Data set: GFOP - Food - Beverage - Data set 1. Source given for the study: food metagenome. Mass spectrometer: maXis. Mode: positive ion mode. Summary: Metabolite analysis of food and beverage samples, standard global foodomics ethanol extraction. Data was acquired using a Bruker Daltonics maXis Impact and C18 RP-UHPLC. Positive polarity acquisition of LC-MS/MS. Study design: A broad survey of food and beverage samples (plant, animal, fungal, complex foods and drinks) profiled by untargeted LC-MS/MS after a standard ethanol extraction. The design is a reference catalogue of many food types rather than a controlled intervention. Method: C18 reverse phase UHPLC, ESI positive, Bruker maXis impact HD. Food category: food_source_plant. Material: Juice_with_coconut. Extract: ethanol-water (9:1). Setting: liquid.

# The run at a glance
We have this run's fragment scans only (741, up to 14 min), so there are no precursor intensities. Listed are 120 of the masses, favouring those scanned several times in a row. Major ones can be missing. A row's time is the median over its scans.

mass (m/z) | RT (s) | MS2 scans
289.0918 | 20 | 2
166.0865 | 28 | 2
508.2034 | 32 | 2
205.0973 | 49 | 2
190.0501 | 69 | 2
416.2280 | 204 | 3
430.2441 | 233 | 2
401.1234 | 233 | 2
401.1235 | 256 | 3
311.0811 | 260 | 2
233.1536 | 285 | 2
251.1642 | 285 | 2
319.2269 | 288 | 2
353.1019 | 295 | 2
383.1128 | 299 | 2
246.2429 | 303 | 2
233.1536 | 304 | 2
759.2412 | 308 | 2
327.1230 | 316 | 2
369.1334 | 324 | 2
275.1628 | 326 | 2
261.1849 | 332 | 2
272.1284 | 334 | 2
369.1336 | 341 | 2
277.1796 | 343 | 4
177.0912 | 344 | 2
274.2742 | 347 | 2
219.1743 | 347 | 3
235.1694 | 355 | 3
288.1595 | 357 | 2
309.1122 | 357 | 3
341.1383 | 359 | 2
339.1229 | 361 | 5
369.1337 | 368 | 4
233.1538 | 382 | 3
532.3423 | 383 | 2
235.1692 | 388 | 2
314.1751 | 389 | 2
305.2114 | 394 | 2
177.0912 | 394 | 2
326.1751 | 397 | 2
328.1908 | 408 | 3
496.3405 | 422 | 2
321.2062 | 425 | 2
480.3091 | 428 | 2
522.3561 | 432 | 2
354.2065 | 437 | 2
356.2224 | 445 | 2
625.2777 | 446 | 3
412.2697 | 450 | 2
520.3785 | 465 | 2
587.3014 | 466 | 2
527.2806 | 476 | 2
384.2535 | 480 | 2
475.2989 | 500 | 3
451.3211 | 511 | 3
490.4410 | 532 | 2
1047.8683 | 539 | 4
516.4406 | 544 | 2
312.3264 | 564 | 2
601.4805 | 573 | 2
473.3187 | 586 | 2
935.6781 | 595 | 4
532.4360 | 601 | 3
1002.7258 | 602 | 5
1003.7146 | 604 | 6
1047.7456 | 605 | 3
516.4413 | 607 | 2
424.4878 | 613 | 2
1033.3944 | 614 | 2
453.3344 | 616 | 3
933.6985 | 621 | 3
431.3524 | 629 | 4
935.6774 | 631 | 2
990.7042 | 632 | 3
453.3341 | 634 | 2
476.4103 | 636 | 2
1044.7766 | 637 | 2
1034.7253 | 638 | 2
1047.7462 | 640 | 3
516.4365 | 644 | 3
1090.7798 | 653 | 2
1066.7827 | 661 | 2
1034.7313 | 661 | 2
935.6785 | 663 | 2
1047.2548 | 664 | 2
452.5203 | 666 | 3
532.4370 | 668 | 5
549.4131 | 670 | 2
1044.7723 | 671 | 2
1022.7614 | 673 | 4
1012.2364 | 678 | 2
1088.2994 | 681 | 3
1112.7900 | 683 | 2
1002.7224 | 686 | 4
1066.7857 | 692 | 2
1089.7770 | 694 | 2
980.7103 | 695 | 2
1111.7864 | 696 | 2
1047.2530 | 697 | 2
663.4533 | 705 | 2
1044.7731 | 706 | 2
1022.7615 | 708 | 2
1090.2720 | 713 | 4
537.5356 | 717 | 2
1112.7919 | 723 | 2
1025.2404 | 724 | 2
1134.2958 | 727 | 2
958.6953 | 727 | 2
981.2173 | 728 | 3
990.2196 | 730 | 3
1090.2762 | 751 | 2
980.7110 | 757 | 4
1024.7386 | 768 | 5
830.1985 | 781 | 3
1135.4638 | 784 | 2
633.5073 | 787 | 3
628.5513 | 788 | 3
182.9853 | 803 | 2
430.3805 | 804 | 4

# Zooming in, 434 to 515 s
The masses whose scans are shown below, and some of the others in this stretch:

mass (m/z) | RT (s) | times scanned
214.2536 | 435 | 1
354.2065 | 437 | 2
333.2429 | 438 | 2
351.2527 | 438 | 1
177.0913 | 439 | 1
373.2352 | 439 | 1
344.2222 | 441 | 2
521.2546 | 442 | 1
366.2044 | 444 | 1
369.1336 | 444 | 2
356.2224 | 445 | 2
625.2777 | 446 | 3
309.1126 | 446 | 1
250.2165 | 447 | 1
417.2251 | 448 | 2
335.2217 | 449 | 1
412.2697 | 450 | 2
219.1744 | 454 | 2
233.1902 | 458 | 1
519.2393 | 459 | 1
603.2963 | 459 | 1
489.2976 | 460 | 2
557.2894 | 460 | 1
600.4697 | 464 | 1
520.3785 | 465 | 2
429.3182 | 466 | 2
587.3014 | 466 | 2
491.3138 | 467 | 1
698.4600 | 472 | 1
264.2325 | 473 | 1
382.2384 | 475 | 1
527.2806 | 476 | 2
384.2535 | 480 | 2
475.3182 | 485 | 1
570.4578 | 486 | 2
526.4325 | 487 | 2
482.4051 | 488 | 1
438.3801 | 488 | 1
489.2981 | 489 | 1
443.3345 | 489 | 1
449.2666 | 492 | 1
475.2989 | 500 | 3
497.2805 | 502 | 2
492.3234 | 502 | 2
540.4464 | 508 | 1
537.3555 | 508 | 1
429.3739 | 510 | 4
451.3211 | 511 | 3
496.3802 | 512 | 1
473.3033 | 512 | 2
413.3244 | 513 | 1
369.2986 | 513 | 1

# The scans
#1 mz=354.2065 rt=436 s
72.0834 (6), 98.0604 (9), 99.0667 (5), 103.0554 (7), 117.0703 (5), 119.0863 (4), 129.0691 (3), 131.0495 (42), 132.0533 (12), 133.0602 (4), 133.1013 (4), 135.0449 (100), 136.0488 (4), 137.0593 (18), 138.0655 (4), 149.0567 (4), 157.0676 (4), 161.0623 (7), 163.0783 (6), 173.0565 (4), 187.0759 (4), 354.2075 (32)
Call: Ion formula C22H28NO3+; adduct and structure open. Class: Benzodioxoles.
Peak assignments: 98.0604 = C5H8NO+; 103.0554 = C8H7+; 117.0703 = C9H9+; 119.0863 = C9H11+; 131.0495 = C9H7O+; 135.0449 = C8H7O2+; 137.0593 = C8H9O2+; 354.2075 = precursor

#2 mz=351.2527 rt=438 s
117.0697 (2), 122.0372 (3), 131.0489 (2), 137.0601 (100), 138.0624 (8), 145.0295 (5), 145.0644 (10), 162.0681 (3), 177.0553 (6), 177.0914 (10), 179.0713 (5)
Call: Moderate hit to 10-Gingerol, CCCCCCCCCC(O)CC(=O)CCc1ccc(O)c(OC)c1; C21H34O4 as [M+H]+. The formula is firmer than the structure. The spectrum does not place double bonds or branches.
Peak assignments: 117.0697 = C9H9+; 137.0601 = C8H9O2+; 145.0295 = C9H5O2+; 145.0644 = C10H9O+; 177.0914 = C11H13O2+

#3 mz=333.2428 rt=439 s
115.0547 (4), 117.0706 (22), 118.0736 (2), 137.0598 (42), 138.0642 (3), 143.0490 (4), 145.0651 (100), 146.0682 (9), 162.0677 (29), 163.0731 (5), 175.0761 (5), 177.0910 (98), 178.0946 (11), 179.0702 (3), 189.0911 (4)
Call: Comes out with scan 2, and the two masses fit one molecule, C21H34O4, as [M+H]+ there and [M+H-H2O]+ here. 10-Gingerol, C21H34O4, [M+H-H2O]+, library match (level 2). SMILES c1c(CCC(=O)CC(O)CCCCCCCCC)ccc(O)c1OC Branching and double-bond position are not determined by this spectrum.
Peak assignments: 117.0706 = C9H9+; 137.0598 = C8H9O2+; 145.0651 = C10H9O+; 162.0677 = C10H10O2+•; 177.0910 = C11H13O2+

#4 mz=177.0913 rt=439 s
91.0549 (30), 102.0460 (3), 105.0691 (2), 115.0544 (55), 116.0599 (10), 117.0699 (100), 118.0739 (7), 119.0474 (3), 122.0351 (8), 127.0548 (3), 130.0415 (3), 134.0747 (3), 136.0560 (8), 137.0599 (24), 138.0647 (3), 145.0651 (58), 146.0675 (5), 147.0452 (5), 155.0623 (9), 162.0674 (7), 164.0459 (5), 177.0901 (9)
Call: Ion formula C11H13O2+; adduct and structure open.
Peak assignments: 91.0549 = C7H7+; 115.0544 = C9H7+; 117.0699 = C9H9+; 137.0599 = C8H9O2+; 145.0651 = C10H9O+; 147.0452 = C9H7O2+; 177.0901 = precursor

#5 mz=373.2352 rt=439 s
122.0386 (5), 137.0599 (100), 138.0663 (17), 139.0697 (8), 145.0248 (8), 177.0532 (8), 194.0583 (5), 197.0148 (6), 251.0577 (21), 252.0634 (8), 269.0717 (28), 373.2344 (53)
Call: Elutes with scan 2, and the two masses fit one molecule, C21H34O4, as [M+H]+ there and [M+Na]+ here. [M+Na]+ of C21H34O4; probably 10-Gingerol, CCCCCCCCCC(O)CC(=O)CCc1ccc(O)c(OC)c1 or a near isomer.
Peak assignments: 137.0599 = C8H9O2+; 177.0532 = C8H10NaO3+; 373.2344 = precursor

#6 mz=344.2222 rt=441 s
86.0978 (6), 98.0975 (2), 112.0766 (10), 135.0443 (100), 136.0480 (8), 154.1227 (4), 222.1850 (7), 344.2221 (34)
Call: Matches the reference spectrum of Piperolein B. Formula C21H29NO3, ion [M+H]+, structure O=C(CCCCCCC=Cc1ccc2c(c1)OCO2)N1CCCCC1.
Peak assignments: 98.0975 = C6H12N+; 112.0766 = C6H10NO+ from *C(=O)N1CCCCC1; 135.0443 = C8H7O2+; 154.1227 = C9H16NO+ from *CCCC(=O)N1CCCCC1; 222.1850 = C14H24NO+ from *C=CCCCCCCC(=O)N1CCCCC1; 344.2221 = precursor

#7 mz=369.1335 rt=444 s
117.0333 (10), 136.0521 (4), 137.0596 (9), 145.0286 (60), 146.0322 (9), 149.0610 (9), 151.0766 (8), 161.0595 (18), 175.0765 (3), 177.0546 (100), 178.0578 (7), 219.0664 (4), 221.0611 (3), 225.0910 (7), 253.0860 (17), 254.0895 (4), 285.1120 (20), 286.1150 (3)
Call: Neutral formula C21H20O6 ([M+H]+); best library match curcumin, SMILES COc1cc(C=CC(=O)CC(=O)C=Cc2ccc(O)c(OC)c2)ccc1O. Ambiguous: COc1cc(C=CC(=O)C=C(O)C=Cc2ccc(O)c(OC)c2)ccc1O fits too.
Peak assignments: 117.0333 = C8H5O+; 137.0596 = C8H9O2+; 145.0286 = C9H5O2+; 149.0610 = C9H9O2+; 151.0766 = C9H11O2+; 161.0595 = C10H9O2+; 175.0765 = C11H11O2+; 177.0546 = C10H9O3+; 219.0664 = C12H11O4+; 221.0611 = C15H9O2+; 225.0910 = C15H13O2+; 253.0860 = C16H13O3+; 285.1120 = C17H17O4+

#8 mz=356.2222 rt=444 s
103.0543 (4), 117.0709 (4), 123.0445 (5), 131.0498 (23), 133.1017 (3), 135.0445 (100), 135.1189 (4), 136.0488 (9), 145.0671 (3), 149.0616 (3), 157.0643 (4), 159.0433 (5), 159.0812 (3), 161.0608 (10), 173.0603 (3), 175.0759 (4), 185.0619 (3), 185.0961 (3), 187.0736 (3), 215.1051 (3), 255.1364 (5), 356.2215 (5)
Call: Ion formula C22H30NO3+; adduct and structure open. Class: Benzodioxoles.
Peak assignments: 103.0543 = C8H7+; 117.0709 = C9H9+; 123.0445 = C7H7O2+; 131.0498 = C9H7O+; 135.0445 = C8H7O2+; 161.0608 = C10H9O2+; 356.2215 = precursor

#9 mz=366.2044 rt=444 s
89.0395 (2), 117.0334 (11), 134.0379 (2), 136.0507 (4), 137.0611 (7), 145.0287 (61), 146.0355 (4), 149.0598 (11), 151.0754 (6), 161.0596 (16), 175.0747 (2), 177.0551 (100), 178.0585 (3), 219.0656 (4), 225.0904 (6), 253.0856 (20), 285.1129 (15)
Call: Elutes with scan 6, and together they fit one molecule, C21H29NO3, as [M+H]+ there and [M+Na]+ here. Likely Piperolein B, O=C(CCCCCCC=Cc1ccc2c(c1)OCO2)N1CCCCC1 (C21H29NO3, [M+Na]+). Class: Benzodioxoles. Another ion of the same compound would help confirm this.
Peak assignments: 117.0334 = C8H5O+; 145.0287 = C9H5O2+; 149.0598 = C9H9O2+ from *C=Cc1ccc2c(c1)OCO2; 151.0754 = C9H11O2+; 161.0596 = C10H9O2+ from *CC=Cc1ccc2c(c1)OCO2; 177.0551 = C10H9O3+

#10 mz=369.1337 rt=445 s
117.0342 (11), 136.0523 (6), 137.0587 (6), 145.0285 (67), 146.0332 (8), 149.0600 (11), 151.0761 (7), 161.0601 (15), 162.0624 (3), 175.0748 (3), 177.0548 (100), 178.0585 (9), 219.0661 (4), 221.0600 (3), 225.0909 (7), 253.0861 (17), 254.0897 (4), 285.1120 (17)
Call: Level 2: curcumin | C21H20O6 | [M+H]+ | COc1cc(C=CC(=O)CC(=O)C=Cc2ccc(O)c(OC)c2)ccc1O Could also be COc1cc(C=CC(=O)C=C(O)C=Cc2ccc(O)c(OC)c2)ccc1O.
Peak assignments: 117.0342 = C8H5O+; 145.0285 = C9H5O2+; 149.0600 = C9H9O2+; 151.0761 = C9H11O2+; 161.0601 = C10H9O2+; 175.0748 = C11H11O2+; 177.0548 = C10H9O3+; 219.0661 = C12H11O4+; 221.0600 = C15H9O2+; 225.0909 = C15H13O2+; 253.0861 = C16H13O3+; 285.1120 = C17H17O4+

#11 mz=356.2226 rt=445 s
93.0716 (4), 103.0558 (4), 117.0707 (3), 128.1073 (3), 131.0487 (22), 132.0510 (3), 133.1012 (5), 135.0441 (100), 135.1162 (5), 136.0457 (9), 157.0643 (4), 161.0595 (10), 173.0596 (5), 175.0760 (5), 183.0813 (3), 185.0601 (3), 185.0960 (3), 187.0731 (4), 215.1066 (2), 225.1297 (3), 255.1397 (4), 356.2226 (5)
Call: Ion formula C22H30NO3+; adduct and structure open.
Peak assignments: 131.0487 = C9H7O+; 133.1012 = C10H13+; 135.0441 = C8H7O2+; 135.1162 = C10H15+; 161.0595 = C10H9O2+; 173.0596 = C11H9O2+; 175.0760 = C11H11O2+; 356.2226 = precursor

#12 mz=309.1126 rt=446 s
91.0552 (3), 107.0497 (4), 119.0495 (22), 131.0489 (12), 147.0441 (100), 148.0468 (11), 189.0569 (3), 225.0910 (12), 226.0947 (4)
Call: Putatively Bisdemethoxycurcumin (C19H16O4, [M+H]+): O=C(C=Cc1ccc(O)cc1)CC(=O)C=Cc1ccc(O)cc1.
Peak assignments: 91.0552 = C7H7+ benzyl/tropylium; 107.0497 = C7H7O+; 119.0495 = C8H7O+ from *C=Cc1ccc(O)cc1; 131.0489 = C9H7O+; 147.0441 = C9H7O2+ coumaroyl acylium; 225.0910 = C15H13O2+

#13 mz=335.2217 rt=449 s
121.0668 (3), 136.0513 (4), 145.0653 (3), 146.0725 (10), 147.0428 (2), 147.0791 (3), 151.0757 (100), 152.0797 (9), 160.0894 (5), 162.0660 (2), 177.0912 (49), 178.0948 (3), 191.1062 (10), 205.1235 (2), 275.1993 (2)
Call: Ion formula C20H31O4+; adduct and structure open.
Peak assignments: 151.0757 = C9H11O2+; 177.0912 = C11H13O2+; 191.1062 = C12H15O2+

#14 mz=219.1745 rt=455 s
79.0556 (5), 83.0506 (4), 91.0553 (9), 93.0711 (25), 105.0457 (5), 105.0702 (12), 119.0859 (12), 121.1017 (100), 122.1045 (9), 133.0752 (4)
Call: Ion formula probably C15H23O+. This spectrum alone may not be enough to confirm it.
Peak assignments: 91.0553 = C7H7+; 105.0702 = C8H9+; 119.0859 = C9H11+; 121.1017 = C9H13+
Candidates for C15H22O [M+H]+, with the chance of each: Curlone, C=C1C=CC(C(C)CC(=O)C=C(C)C)CC1: 31%; none of these: 69%

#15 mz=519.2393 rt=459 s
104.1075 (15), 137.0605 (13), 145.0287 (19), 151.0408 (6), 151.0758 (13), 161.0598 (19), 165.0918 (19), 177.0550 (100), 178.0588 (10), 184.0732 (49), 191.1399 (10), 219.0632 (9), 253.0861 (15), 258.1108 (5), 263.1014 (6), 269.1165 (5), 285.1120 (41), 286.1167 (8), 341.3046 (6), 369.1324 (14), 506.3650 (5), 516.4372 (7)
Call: Low-mass fragments fit 165.0918 C10H13O2+, 151.0758 C9H11O2+, 137.0605 C8H9O2+, 104.1075 C5H14NO+. No confident formula. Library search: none.

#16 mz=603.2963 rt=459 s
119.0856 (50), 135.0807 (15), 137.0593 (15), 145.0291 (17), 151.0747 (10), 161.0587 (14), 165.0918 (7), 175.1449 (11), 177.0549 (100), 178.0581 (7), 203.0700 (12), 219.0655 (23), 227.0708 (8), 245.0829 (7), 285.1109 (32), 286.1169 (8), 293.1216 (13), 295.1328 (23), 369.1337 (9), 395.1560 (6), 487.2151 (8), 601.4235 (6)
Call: Likely formula C36H42O8 ([M+H]+, ion C36H43O8+).
Peak assignments: 119.0856 = C9H11+; 135.0807 = C9H11O+; 137.0593 = C8H9O2+; 145.0291 = C9H5O2+; 165.0918 = C10H13O2+; 177.0549 = C10H9O3+; 203.0700 = C12H11O3+; 219.0655 = C12H11O4+; 227.0708 = C14H11O3+; 295.1328 = C19H19O3+; 369.1337 = C21H21O6+
Candidates for C36H42O8 [M+H]+, with the chance of each: Bisabolocurcumin Ether, COc1cc(C=CC(=O)C=C(O)C=Cc2ccc(OC3C=C(C)C(O)CC3C(C)CC(=O)C=C(C)C)c(OC)c2)ccc1O: 25%; Terpecurcumin d, COc1cc(C=CC(=O)C=C(O)C=Cc2ccc(OC3CC(C(C)CC(=O)C=C(C)C)C=CC3(C)O)c(OC)c2)ccc1O: 12%; Terpecurcumin f, COc1cc(C=CC(=O)C=C(O)C=Cc2ccc(OC3(C)C=CC(C(C)CC(=O)C=C(C)C)CC3O)c(OC)c2)ccc1O: 6%; none of these: 57%

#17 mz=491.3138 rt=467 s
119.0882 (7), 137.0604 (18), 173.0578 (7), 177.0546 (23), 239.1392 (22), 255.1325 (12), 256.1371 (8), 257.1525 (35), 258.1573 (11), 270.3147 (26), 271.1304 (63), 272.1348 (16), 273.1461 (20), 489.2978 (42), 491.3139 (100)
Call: Ion formula probably C30H44NaO4+.
Peak assignments: 137.0604 = C8H9O2+; 173.0578 = C9H10NaO2+; 177.0546 = C10H9O3+; 257.1525 = C15H22NaO2+; 271.1304 = C15H20NaO3+; 273.1461 = C15H22NaO3+; 491.3139 = precursor

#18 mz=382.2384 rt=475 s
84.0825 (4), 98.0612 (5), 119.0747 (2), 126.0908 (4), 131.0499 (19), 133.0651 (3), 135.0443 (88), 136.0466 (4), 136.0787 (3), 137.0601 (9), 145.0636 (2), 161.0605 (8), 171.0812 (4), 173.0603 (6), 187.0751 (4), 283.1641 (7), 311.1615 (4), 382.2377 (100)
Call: Ion formula C24H32NO3+; adduct and structure open.
Peak assignments: 98.0612 = C5H8NO+; 126.0908 = C7H12NO+; 131.0499 = C9H7O+; 135.0443 = C8H7O2+; 137.0601 = C8H9O2+; 161.0605 = C10H9O2+; 171.0812 = C12H11O+; 173.0603 = C11H9O2+; 187.0751 = C12H11O2+; 382.2377 = precursor

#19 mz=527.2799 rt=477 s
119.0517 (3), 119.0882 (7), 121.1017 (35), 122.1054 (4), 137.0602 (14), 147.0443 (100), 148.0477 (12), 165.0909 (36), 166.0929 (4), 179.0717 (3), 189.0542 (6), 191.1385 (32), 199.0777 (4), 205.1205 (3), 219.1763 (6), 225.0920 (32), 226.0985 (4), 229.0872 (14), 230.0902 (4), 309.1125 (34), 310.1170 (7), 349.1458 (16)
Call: Low-mass fragments fit 137.0602 C8H9O2+, 121.1017 C9H13+. No confident formula. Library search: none.

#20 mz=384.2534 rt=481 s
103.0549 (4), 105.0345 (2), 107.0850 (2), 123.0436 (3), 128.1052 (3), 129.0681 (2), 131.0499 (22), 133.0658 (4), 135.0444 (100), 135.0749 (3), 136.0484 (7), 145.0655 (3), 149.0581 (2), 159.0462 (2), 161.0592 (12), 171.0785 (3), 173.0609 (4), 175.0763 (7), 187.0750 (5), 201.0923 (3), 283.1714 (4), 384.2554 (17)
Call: guineensine, C24H33NO3, [M+H]+, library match (level 2). SMILES CC(C)CNC(=O)C=CC=CCCCCCCC=Cc1ccc2c(c1)OCO2 Chain, branch and double-bond positions are not determined.
Peak assignments: 103.0549 = C8H7+; 105.0345 = C7H5O+; 123.0436 = C7H7O2+; 131.0499 = C9H7O+; 133.0658 = C9H9O+; 135.0444 = C8H7O2+; 145.0655 = C10H9O+; 161.0592 = C10H9O2+; 173.0609 = C11H9O2+; 175.0763 = C11H11O2+; 187.0750 = C12H11O2+; 201.0923 = C13H13O2+; 384.2554 = precursor

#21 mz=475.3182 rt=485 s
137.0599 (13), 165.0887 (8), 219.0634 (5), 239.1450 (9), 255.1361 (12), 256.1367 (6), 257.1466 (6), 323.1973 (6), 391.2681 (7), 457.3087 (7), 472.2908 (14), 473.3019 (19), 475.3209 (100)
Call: Ion formula probably C27H48KO4+. Another ion of the same compound would help confirm this.

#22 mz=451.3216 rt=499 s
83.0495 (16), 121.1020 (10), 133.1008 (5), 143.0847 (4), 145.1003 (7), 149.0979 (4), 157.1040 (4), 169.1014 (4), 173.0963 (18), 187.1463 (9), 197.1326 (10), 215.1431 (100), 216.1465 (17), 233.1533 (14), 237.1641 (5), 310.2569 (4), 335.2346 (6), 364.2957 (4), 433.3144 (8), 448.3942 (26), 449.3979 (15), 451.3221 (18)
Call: Ion formula C30H43O3+; adduct and structure open.
Peak assignments: 83.0495 = C5H7O+; 121.1020 = C9H13+; 133.1008 = C10H13+; 169.1014 = C13H13+; 173.0963 = C12H13O+; 197.1326 = C15H17+; 215.1431 = C15H19O+; 233.1533 = C15H21O2+; 237.1641 = C18H21+; 451.3221 = precursor

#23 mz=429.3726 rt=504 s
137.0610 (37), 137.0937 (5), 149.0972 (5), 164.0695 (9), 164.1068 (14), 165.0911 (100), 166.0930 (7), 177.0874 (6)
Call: Ion formula C29H49O2+; adduct and structure open.
Peak assignments: 149.0972 = C10H13O+; 165.0911 = C10H13O2+

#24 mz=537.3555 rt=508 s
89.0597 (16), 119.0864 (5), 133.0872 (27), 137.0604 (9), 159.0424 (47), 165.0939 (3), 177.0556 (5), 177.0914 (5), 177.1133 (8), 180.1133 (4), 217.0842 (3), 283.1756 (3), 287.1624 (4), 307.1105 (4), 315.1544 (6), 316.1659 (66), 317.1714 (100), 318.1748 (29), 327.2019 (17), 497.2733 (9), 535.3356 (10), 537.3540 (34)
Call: Ion formula probably C32H50NaO5+.
Peak assignments: 119.0864 = C9H11+; 137.0604 = C8H9O2+; 159.0424 = C8H8NaO2+; 177.0556 = C10H9O3+; 177.0914 = C11H13O2+; 316.1659 = C17H25NaO4+•; 537.3540 = precursor

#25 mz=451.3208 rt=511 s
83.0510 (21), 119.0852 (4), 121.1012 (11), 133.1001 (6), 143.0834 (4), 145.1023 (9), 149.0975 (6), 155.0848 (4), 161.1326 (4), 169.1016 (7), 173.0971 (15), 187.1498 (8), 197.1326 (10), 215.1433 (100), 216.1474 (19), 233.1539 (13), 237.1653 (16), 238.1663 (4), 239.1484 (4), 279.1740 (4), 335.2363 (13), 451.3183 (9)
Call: Ion formula C30H43O3+; adduct and structure open.
Peak assignments: 119.0852 = C9H11+; 121.1012 = C9H13+; 145.1023 = C11H13+; 169.1016 = C13H13+; 173.0971 = C12H13O+; 197.1326 = C15H17+; 215.1433 = C15H19O+; 233.1539 = C15H21O2+; 451.3183 = precursor

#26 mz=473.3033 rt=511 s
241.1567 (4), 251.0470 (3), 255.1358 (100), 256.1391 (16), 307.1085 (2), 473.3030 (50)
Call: Ion formula probably C30H42NaO3+.
Peak assignments: 241.1567 = C15H22NaO+; 255.1358 = C15H20NaO2+; 473.3030 = precursor

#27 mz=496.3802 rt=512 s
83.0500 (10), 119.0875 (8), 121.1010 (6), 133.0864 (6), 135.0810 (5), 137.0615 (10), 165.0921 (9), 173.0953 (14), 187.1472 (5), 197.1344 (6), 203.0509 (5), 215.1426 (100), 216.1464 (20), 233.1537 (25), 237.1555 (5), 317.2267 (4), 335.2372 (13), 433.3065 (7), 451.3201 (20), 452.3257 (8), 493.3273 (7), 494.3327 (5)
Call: Low-mass fragments fit 133.0864 C6H13O3+, 121.1010 C9H13+. No confident formula. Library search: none.

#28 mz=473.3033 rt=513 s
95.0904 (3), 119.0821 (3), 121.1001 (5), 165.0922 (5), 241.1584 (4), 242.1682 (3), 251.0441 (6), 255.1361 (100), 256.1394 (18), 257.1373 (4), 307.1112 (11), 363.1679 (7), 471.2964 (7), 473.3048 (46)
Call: Ion formula C30H42NaO3+; adduct and structure open. Another ion of the same compound would help confirm this.
Peak assignments: 165.0922 = C10H13O2+; 241.1584 = C17H21O+; 255.1361 = C15H20NaO2+; 473.3048 = precursor

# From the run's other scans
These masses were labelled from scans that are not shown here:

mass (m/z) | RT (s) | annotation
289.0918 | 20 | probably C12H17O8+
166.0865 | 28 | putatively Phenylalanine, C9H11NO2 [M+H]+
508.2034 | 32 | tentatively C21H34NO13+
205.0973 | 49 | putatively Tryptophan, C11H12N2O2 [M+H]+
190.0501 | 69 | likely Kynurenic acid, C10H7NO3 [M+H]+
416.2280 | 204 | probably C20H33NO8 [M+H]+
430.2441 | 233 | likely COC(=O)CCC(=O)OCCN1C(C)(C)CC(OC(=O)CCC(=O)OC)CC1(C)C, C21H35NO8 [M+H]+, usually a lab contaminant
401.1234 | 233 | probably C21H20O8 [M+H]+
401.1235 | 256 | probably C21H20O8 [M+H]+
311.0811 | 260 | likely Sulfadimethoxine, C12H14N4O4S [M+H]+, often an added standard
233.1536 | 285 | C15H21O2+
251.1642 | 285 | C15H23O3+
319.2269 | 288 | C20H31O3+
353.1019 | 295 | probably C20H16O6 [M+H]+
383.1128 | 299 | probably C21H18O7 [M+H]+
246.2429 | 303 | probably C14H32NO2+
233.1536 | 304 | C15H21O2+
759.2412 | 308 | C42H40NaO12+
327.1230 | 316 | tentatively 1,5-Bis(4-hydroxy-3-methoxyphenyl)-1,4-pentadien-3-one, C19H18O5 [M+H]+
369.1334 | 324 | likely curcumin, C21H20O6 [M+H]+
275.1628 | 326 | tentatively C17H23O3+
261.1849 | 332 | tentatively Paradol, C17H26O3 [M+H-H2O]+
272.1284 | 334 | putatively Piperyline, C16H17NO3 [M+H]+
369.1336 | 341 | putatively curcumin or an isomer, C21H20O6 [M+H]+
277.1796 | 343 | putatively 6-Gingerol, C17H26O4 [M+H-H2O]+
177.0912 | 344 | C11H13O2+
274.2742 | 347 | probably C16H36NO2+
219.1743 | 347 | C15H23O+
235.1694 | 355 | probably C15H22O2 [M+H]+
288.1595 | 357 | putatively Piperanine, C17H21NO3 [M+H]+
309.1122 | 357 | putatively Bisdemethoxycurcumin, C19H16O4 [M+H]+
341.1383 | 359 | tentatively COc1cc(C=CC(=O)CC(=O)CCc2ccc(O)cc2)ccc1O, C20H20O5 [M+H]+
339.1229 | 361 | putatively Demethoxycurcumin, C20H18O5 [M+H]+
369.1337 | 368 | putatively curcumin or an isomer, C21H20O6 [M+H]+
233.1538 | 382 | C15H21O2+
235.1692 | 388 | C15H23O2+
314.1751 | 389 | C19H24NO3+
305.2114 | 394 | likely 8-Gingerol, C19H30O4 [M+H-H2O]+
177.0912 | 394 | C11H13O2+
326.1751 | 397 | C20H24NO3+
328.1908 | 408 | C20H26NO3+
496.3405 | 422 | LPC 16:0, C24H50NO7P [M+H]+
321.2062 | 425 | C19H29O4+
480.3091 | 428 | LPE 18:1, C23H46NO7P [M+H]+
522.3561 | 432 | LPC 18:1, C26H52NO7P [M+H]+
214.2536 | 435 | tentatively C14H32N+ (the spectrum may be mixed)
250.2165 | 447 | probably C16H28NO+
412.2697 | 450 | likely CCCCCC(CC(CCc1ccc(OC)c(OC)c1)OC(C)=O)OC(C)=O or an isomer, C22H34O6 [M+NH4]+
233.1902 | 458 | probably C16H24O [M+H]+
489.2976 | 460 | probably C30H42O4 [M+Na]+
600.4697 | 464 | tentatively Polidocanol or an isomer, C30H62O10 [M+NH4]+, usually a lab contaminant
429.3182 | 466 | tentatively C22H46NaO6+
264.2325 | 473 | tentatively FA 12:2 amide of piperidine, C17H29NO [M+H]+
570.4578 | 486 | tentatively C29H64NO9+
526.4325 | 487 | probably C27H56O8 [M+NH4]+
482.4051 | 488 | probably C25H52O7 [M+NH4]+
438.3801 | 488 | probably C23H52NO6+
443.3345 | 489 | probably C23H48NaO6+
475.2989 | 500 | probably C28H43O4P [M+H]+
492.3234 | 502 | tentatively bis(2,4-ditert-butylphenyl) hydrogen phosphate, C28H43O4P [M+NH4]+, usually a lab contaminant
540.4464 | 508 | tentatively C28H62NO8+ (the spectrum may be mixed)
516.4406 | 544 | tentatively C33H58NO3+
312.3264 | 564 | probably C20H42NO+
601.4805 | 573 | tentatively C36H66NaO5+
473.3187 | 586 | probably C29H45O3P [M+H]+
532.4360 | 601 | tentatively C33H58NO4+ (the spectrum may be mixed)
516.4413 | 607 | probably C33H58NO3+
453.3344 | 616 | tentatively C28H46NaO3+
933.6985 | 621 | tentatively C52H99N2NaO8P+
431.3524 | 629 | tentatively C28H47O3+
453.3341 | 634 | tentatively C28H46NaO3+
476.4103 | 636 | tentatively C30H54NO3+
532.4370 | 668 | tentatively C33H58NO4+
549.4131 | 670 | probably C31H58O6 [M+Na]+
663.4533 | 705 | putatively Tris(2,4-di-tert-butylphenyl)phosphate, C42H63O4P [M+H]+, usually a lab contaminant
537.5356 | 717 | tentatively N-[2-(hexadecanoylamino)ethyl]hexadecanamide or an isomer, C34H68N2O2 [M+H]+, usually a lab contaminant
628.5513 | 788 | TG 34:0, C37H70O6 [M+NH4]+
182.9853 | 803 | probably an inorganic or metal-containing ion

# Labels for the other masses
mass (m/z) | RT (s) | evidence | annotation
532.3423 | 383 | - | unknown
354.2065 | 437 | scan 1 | C22H28NO3+
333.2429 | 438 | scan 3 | putatively 10-Gingerol or an isomer, C21H34O4 [M+H-H2O]+
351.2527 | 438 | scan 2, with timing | probably [M+H]+ of the molecule that gives 373.2352 (likely 10-Gingerol or an isomer)
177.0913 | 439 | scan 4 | C11H13O2+
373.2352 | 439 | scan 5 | likely 10-Gingerol or an isomer, C21H34O4 [M+Na]+
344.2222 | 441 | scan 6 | putatively Piperolein B, C21H29NO3 [M+H]+
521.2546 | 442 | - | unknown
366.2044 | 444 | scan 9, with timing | probably [M+Na]+ of the molecule that gives 344.2222 (putatively Piperolein B)
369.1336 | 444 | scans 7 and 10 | putatively curcumin or an isomer, C21H20O6 [M+H]+
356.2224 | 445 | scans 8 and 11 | C22H30NO3+
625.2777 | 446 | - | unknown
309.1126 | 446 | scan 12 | putatively Bisdemethoxycurcumin, C19H16O4 [M+H]+
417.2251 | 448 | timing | probably [M+Na]+ of the molecule that gives 412.2697 (likely CCCCCC(CC(CCc1ccc(OC)c(OC)c1)OC(C)=O)OC(C)=O or an isomer)
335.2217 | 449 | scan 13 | C20H31O4+
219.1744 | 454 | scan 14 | tentatively C15H23O+
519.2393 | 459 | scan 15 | unknown
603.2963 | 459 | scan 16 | probably C36H42O8 [M+H]+
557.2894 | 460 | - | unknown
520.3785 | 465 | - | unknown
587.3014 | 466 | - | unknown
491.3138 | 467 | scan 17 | tentatively C30H44NaO4+
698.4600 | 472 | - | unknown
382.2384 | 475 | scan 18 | C24H32NO3+
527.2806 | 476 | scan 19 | unknown
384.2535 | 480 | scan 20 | putatively guineensine or an isomer, C24H33NO3 [M+H]+
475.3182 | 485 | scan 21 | tentatively C27H48KO4+
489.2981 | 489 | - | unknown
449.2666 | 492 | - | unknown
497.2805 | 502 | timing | probably [M+Na]+ of the molecule that gives 492.3234 (C28H43O4P), usually a lab contaminant
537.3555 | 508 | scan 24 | tentatively C32H50NaO5+
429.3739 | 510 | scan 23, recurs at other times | C29H49O2+ (perhaps background, or a peak's tail)
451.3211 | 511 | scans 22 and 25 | C30H43O3+
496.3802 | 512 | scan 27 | unknown
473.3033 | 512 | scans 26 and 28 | tentatively C30H42NaO3+
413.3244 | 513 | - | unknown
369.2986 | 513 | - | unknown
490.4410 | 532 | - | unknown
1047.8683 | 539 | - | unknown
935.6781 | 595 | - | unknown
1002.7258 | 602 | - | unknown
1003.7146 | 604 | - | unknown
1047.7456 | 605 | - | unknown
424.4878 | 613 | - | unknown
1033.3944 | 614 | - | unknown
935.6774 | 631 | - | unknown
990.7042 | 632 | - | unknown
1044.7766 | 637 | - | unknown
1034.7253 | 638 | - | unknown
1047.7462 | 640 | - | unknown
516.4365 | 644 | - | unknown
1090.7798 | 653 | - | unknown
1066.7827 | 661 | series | probably an ethoxylated polymer, one of a series with steps of C2H4O
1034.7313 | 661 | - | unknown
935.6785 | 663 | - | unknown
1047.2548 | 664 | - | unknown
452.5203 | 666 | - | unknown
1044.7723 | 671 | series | probably an ethoxylated polymer, one of a series with steps of C2H4O
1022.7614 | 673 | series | probably an ethoxylated polymer, one of a series with steps of C2H4O
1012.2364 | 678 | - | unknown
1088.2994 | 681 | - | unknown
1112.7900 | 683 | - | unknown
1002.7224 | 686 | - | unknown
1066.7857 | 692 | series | probably an ethoxylated polymer, one of a series with steps of C2H4O
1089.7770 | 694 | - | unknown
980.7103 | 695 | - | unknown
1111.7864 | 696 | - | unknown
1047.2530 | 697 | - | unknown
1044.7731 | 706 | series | probably an ethoxylated polymer, one of a series with steps of C2H4O
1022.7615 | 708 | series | probably an ethoxylated polymer, one of a series with steps of C2H4O
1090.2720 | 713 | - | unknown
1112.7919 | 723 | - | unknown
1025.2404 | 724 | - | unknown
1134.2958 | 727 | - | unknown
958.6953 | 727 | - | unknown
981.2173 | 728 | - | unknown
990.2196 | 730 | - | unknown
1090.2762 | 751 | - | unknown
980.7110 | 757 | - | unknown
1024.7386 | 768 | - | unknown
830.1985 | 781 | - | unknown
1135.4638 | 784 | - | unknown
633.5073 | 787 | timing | probably [M+Na]+ of the molecule that gives 628.5513 (TG 34:0)
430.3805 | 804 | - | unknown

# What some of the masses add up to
- At 439 s, 2 masses probably come from one molecule, likely 10-Gingerol or an isomer (C21H34O4): 373.2352 [M+Na]+ and 351.2527 [M+H]+.
- At 441 s, 2 masses probably come from one molecule, putatively Piperolein B (C21H29NO3): 344.2222 [M+H]+ and 366.2044 [M+Na]+.
- At 450 s, 2 masses probably come from one molecule, likely CCCCCC(CC(CCc1ccc(OC)c(OC)c1)OC(C)=O)OC(C)=O or an isomer (C22H34O6): 412.2697 [M+NH4]+ and 417.2251 [M+Na]+.
- At 502 s, 2 masses probably come from one molecule, tentatively bis(2,4-ditert-butylphenyl) hydrogen phosphate (C28H43O4P), usually a lab contaminant: 492.3234 [M+NH4]+ and 497.2805 [M+Na]+.
- At 788 s, 2 masses probably come from one molecule, TG 34:0 (C37H70O6): 628.5513 [M+NH4]+ and 633.5073 [M+Na]+.